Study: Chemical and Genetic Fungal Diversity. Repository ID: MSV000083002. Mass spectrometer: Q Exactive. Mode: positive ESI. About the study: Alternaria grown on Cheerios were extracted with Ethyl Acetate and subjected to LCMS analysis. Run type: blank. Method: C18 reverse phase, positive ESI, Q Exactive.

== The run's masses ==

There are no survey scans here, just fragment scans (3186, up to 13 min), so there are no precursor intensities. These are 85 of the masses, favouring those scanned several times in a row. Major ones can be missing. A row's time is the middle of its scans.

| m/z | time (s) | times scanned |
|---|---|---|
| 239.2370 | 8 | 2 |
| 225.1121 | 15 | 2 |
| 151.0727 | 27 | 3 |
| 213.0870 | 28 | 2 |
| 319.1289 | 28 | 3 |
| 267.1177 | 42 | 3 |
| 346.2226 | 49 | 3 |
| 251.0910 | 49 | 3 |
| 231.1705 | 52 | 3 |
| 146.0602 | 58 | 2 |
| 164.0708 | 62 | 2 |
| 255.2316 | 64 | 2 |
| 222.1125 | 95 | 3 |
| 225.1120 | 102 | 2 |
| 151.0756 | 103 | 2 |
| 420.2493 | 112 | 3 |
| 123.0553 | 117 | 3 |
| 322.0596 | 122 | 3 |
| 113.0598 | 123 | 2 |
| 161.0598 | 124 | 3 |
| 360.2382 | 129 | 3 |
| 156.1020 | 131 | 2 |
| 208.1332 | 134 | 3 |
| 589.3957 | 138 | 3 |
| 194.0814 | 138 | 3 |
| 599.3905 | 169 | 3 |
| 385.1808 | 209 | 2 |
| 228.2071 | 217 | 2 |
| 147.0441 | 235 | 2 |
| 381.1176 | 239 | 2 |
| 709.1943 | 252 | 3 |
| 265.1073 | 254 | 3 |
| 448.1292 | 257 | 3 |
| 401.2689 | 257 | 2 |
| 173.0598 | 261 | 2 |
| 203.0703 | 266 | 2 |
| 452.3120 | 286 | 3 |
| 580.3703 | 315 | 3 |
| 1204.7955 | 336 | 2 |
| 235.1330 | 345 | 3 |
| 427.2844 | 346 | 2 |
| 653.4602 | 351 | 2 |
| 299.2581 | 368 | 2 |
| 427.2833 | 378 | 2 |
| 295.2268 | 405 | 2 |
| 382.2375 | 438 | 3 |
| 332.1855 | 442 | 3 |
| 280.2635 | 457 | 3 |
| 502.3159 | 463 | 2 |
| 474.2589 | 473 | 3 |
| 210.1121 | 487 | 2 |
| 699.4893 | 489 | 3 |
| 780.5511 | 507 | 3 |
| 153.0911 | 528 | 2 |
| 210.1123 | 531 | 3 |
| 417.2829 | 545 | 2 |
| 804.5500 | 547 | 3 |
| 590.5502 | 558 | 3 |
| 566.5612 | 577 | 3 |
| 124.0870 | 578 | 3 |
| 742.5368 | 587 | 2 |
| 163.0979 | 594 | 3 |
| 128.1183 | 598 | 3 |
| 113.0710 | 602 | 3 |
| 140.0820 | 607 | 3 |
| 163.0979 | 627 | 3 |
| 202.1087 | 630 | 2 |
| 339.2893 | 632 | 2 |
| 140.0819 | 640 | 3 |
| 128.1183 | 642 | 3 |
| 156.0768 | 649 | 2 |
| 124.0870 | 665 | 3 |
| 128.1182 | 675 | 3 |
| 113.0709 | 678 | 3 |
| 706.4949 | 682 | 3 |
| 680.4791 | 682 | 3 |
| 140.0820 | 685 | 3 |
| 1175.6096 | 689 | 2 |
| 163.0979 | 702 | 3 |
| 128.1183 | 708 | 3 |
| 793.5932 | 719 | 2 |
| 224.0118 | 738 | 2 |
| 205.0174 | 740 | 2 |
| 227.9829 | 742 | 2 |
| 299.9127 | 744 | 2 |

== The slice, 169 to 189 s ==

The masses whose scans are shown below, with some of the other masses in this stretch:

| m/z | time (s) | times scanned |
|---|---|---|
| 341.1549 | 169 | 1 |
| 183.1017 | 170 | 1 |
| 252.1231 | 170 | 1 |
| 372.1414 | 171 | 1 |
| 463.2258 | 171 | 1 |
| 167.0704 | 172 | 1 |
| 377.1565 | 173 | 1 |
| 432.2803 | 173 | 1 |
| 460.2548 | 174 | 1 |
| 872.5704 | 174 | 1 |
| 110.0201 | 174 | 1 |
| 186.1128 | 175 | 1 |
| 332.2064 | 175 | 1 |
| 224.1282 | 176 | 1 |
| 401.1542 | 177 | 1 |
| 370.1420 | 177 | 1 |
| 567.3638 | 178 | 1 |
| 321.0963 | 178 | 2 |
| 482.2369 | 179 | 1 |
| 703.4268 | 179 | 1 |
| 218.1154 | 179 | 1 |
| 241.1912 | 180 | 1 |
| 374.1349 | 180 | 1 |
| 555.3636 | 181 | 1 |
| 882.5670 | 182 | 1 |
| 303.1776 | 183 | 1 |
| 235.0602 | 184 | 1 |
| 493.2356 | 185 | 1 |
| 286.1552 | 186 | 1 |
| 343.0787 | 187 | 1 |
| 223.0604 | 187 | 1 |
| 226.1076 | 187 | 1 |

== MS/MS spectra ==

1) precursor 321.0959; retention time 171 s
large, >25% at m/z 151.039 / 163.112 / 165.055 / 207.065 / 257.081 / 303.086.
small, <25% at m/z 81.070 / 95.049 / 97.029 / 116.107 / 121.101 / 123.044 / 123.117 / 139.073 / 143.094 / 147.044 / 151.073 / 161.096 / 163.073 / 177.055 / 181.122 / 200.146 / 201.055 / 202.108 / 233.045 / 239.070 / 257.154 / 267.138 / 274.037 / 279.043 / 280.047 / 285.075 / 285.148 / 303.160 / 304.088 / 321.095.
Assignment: Best ion formula, uncertain: C16H17O7+. This scan alone may not settle the call.
Peak assignments: 321.095 = C16H17O7+ (precursor); 303.086 = C16H15O6+ loss of H2O; 285.075 = C16H13O5+ loss of 2 H2O; 257.081 = C15H13O4+ loss of CH2O2 + H2O; 239.070 = C15H11O3+; 233.045 = C12H9O5+ loss of C4H8O2; 207.065 = C11H11O4+ loss of C5H6O3; 201.055 = C12H9O3+ loss of C4H8O4; 177.055 = C10H9O3+ loss of C6H8O4; 165.055 = C9H9O3+ loss of C7H8O4; 161.096 = C11H13O+ loss of C5H4O6; 151.039 = C8H7O3+ loss of C8H10O4; 147.044 = C9H7O2+ loss of C7H10O5; 123.044 = C7H7O2+ loss of C9H10O5; 121.101 = C9H13+ loss of C7H4O7; 97.029 = C5H5O2+; 95.049 = C6H7O+; 81.070 = C6H9+

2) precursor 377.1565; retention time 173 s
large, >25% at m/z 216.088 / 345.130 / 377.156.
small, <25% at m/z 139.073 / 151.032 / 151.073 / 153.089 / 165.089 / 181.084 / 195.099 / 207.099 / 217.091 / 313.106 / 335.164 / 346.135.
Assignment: Neutral losses: CH4O to 345.130.

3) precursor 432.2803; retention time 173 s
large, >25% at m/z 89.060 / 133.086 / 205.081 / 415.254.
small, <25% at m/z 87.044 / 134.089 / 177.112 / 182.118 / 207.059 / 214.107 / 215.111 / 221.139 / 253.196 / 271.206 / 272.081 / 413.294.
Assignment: Likely Nonaethylene glycol, OCCOCCOCCOCCOCCOCCOCCOCCOCCO (C18H38O10, [M+NH4]+). Likely class: Organooxygen compounds.
Peak assignments: 415.254 = C18H39O10+ loss of NH3; 214.107 = C10H16NO4+; 177.112 = C8H17O4+ (piece *CCOCCOCCOCCO); 133.086 = C6H13O3+ (piece *CCOCCOCCO); 89.060 = C4H9O2+ (piece *CCOCCO)
Ranked candidates for C18H38O10 [M+NH4]+: Nonaethylene glycol, OCCOCCOCCOCCOCCOCCOCCOCCOCCO: 84%; not listed: 16%

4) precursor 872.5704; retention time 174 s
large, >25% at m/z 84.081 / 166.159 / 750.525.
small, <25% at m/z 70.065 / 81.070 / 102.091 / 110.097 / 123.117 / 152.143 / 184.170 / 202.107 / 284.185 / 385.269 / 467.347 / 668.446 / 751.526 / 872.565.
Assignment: Low-mass fragments fit 166.159 C11H20N+, 123.117 C9H15+, 110.097 C7H12N+, 102.091 C5H12NO+, 84.081 C5H10N+. Commonly read as 84.081 (lysine or pipecolate immonium), though other structures fit.

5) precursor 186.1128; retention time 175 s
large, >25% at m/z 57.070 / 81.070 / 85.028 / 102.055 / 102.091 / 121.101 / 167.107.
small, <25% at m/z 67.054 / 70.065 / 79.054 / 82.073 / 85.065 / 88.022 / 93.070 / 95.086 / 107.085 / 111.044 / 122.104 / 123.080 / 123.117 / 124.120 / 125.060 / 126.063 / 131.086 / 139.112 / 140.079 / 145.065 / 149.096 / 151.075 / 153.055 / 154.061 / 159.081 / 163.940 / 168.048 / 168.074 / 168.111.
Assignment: C9H16NO3+; most likely C9H15NO3 as [M+H]+. No structure assigned.
Peak assignments: 151.075 = C9H11O2+ loss of H2O + NH3; 125.060 = C7H9O2+ loss of C2H7NO; 123.080 = C8H11O+ loss of CH5NO2; 111.044 = C6H7O2+ loss of C3H9NO; 107.085 = C8H11+ loss of CH5NO3; 102.091 = C5H12NO+ loss of C4H4O2; 102.055 = C4H8NO2+ loss of C5H8O; 95.086 = C7H11+ loss of C2H5NO3; 93.070 = C7H9+ loss of C2H7NO3; 85.065 = C5H9O+ loss of C4H7NO2; 85.028 = C4H5O2+ loss of C5H11NO; 81.070 = C6H9+ loss of C3H7NO3; 79.054 = C6H7+ loss of C3H9NO3; 70.065 = C4H8N+ loss of C5H8O3; 67.054 = C5H7+ loss of C4H9NO3; 57.070 = C4H9+ loss of C5H7NO3
Ranked candidates for C9H15NO3 [M+H]+: CC(=O)CC(=O)NC(=O)CC(C)C (in silico): 7%; 2-methyl-N-(3-oxobutanoyl)butanamide, CCC(C)C(=O)NC(=O)CC(C)=O: 6%; N-(3-oxobutanoyl)pentanamide, CCCCC(=O)NC(=O)CC(C)=O: 4%; not listed: 83%

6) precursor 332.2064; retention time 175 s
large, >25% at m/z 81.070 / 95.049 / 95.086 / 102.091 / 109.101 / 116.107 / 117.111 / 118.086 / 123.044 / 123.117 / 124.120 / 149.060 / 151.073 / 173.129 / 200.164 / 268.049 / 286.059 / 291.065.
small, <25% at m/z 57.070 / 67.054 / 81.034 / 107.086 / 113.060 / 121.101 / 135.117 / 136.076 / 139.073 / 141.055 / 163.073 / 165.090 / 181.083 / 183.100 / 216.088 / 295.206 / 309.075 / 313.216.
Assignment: Best ion formula, uncertain: C16H30NO6+. This scan alone may not settle the call.
Peak assignments: 200.164 = C11H22NO2+ loss of C5H8O4; 149.060 = C9H9O2+; 141.055 = C7H9O3+ loss of C9H21NO3; 135.117 = C10H15+ loss of C6H15NO6; 123.117 = C9H15+; 123.044 = C7H7O2+; 121.101 = C9H13+; 113.060 = C6H9O2+; 109.101 = C8H13+; 107.086 = C8H11+; 95.086 = C7H11+; 95.049 = C6H7O+; 81.070 = C6H9+; 81.034 = C5H5O+; 67.054 = C5H7+; 57.070 = C4H9+

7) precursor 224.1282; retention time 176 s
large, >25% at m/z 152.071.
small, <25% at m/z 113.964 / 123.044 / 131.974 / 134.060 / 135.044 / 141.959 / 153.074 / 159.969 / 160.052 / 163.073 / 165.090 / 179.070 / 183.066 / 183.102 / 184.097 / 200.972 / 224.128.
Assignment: Best ion formula, uncertain: C12H18NO3+.
Peak assignments: 224.128 = C12H18NO3+ (precursor); 184.097 = C9H14NO3+ loss of C3H4; 183.102 = C10H15O3+ loss of C2H3N; 152.071 = C8H10NO2+ loss of C4H8O; 134.060 = C8H8NO+ loss of C4H10O2

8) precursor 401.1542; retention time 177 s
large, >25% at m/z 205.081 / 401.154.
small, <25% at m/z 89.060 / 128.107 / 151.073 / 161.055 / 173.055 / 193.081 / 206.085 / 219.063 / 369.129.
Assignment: Unassigned.

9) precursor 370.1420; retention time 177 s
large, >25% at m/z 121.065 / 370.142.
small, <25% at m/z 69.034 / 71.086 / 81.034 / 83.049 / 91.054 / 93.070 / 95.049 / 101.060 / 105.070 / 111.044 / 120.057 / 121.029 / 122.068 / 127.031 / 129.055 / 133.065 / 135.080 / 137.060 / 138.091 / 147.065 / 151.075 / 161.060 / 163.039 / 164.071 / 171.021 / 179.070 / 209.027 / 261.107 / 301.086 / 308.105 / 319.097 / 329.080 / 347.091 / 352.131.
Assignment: Best ion formula, uncertain: C18H25ClNO5+.
Peak assignments: 370.142 = C18H25ClNO5+ (precursor); 352.131 = C18H23ClNO4+ loss of H2O; 319.097 = C17H18ClNO3+•; 308.105 = C16H19ClNO3+ loss of C2H6O2; 301.086 = C17H16ClNO2+•; 179.070 = C10H11O3+ loss of C8H14ClNO2; 171.021 = C8H8ClO2+ loss of C10H17NO3; 164.071 = C9H10NO2+; 163.039 = C9H7O3+; 161.060 = C10H9O2+; 151.075 = C9H11O2+; 147.065 = C6H11O4+; 138.091 = C8H12NO+; 137.060 = C8H9O2+; 135.080 = C9H11O+; 133.065 = C9H9O+; 129.055 = C6H9O3+; 127.031 = C7H8Cl+; 121.065 = C8H9O+; 121.029 = C7H5O2+; 120.057 = C5H11ClN+; 111.044 = C6H7O2+; 105.070 = C8H9+; 101.060 = C5H9O2+; 95.049 = C6H7O+; 93.070 = C7H9+; 91.054 = C7H7+; 83.049 = C5H7O+; 81.034 = C5H5O+; 71.086 = C5H11+; 69.034 = C4H5O+

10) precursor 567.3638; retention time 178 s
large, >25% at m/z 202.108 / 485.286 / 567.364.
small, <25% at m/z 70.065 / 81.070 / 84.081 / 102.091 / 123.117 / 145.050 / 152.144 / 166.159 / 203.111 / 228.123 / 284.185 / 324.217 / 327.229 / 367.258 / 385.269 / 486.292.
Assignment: C30H51N2O8+; most likely C30H50N2O8 as [M+H]+. No structure assigned.
Peak assignments: 567.364 = C30H51N2O8+ (precursor); 485.286 = C24H41N2O8+ loss of C6H10; 324.217 = C18H30NO4+; 284.185 = C15H26NO4+; 228.123 = C11H18NO4+; 202.108 = C9H16NO4+; 166.159 = C11H20N+; 145.050 = C6H9O4+; 123.117 = C9H15+; 84.081 = C5H10N+; 81.070 = C6H9+; 70.065 = C4H8N+

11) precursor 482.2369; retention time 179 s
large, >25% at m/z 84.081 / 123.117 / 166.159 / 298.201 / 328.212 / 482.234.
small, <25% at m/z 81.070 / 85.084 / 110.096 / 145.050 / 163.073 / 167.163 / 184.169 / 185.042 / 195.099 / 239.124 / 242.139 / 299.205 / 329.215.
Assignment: C22H37NNaO9+; most likely C22H37NO9 as [M+Na]+. No structure assigned. Another ion of the same compound would help confirm this.
Peak assignments: 482.234 = C22H37NNaO9+ (precursor); 328.212 = C17H30NO5+ loss of C5H7NaO4; 298.201 = C16H28NO4+ loss of C6H9NaO5; 166.159 = C11H20N+; 123.117 = C9H15+; 110.096 = C7H12N+; 84.081 = C5H10N+

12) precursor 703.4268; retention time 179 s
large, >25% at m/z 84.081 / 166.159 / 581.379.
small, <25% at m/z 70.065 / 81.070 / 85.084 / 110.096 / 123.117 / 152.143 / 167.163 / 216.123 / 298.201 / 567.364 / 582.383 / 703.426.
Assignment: Low-mass fragments fit 166.159 C11H20N+, 123.117 C9H15+, 110.096 C7H12N+, 84.081 C5H10N+, 70.065 C4H8N+. Commonly read as 84.081 (lysine or pipecolate immonium), though other structures fit.

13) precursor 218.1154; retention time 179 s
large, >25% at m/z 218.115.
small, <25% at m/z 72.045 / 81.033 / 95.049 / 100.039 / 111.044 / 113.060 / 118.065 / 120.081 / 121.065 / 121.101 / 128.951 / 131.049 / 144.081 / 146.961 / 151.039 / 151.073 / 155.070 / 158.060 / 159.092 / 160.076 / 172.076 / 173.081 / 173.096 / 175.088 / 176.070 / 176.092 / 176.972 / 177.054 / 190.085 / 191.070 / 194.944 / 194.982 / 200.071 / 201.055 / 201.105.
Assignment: The ion is C11H17NNaO2+. Another ion of the same compound would help confirm this.

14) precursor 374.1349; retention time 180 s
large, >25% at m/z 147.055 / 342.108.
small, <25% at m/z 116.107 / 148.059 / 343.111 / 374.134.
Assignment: Formula only (level 4): C18H19N3O6, [M+H]+.
Peak assignments: 374.134 = C18H20N3O6+ (precursor); 342.108 = C17H16N3O5+ loss of CH4O; 147.055 = C8H7N2O+

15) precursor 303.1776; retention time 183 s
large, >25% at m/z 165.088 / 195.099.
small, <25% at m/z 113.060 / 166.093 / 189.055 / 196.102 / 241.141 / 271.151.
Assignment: The ion is C11H23N6O4+.
Peak assignments: 165.088 = C6H9N6+; 113.060 = C6H9O2+ loss of C5H14N6O2

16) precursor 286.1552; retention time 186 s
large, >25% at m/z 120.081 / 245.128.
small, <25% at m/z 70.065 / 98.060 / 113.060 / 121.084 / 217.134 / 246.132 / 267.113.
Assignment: Best ion formula, uncertain: C16H20N3O2+.
Peak assignments: 245.128 = C14H17N2O2+ loss of C2H3N; 217.134 = C13H17N2O+ loss of C3H3NO; 120.081 = C8H10N+ loss of C8H10N2O2; 98.060 = C5H8NO+ loss of C11H12N2O; 70.065 = C4H8N+

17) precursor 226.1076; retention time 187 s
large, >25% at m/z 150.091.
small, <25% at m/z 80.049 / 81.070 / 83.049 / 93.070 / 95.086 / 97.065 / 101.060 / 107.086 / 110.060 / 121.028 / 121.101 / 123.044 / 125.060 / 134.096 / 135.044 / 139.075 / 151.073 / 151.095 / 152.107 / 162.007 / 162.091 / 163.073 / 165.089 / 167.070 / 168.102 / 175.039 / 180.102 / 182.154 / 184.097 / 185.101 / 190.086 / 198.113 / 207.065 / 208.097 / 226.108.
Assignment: C11H16NO4+; most likely C11H15NO4 as [M+H]+. No structure assigned.
Peak assignments: 226.108 = C11H16NO4+ (precursor); 208.097 = C11H14NO3+ loss of H2O; 190.086 = C11H12NO2+ loss of 2 H2O; 184.097 = C9H14NO3+ loss of C2H2O; 180.102 = C10H14NO2+ loss of CH2O2; 168.102 = C9H14NO2+ loss of C2H2O2; 167.070 = C9H11O3+ loss of C2H5NO; 150.091 = C9H12NO+ loss of C2H4O3; 139.075 = C8H11O2+ loss of C3H5NO2; 135.044 = C8H7O2+ loss of C3H9NO2; 97.065 = C6H9O+ loss of C5H7NO3

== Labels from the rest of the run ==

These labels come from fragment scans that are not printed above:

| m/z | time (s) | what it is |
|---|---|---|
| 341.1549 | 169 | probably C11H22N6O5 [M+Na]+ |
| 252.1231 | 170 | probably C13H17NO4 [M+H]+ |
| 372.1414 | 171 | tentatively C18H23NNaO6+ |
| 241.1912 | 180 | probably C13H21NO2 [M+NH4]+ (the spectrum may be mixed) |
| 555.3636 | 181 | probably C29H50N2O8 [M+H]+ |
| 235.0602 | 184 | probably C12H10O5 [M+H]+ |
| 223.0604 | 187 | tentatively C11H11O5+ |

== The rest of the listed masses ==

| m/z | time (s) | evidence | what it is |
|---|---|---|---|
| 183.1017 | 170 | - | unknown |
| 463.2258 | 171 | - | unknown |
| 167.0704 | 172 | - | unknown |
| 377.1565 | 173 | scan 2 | unknown |
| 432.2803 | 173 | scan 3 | likely Nonaethylene glycol, C18H38O10 [M+NH4]+, usually a lab contaminant |
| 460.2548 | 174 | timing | probably [M+H]+ of the molecule that gives 482.2369 (C22H37NO9) |
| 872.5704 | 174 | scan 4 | unknown |
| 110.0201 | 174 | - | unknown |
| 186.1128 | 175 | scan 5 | probably C9H15NO3 [M+H]+ |
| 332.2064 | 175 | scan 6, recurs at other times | tentatively C16H30NO6+ (perhaps background, or a peak's tail) |
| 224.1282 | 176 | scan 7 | tentatively C12H18NO3+ |
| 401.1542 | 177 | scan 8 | unknown |
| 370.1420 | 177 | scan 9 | tentatively C18H25ClNO5+ |
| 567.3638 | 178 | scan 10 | probably C30H50N2O8 [M+H]+ |
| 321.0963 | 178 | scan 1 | tentatively C16H17O7+ |
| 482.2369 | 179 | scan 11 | probably C22H37NO9 [M+Na]+ |
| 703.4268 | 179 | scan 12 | unknown |
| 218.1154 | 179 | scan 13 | probably C11H17NNaO2+ |
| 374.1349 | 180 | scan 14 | probably C18H19N3O6 [M+H]+ |
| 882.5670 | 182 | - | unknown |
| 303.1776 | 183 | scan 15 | C11H23N6O4+ |
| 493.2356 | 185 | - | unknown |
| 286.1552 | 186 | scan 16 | tentatively C16H20N3O2+ |
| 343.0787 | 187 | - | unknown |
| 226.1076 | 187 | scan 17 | probably C11H15NO4 [M+H]+ |

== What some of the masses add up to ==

- At 179 s, 2 masses probably come from one molecule, C22H37NO9: 482.2369 [M+Na]+ and 460.2548 [M+H]+.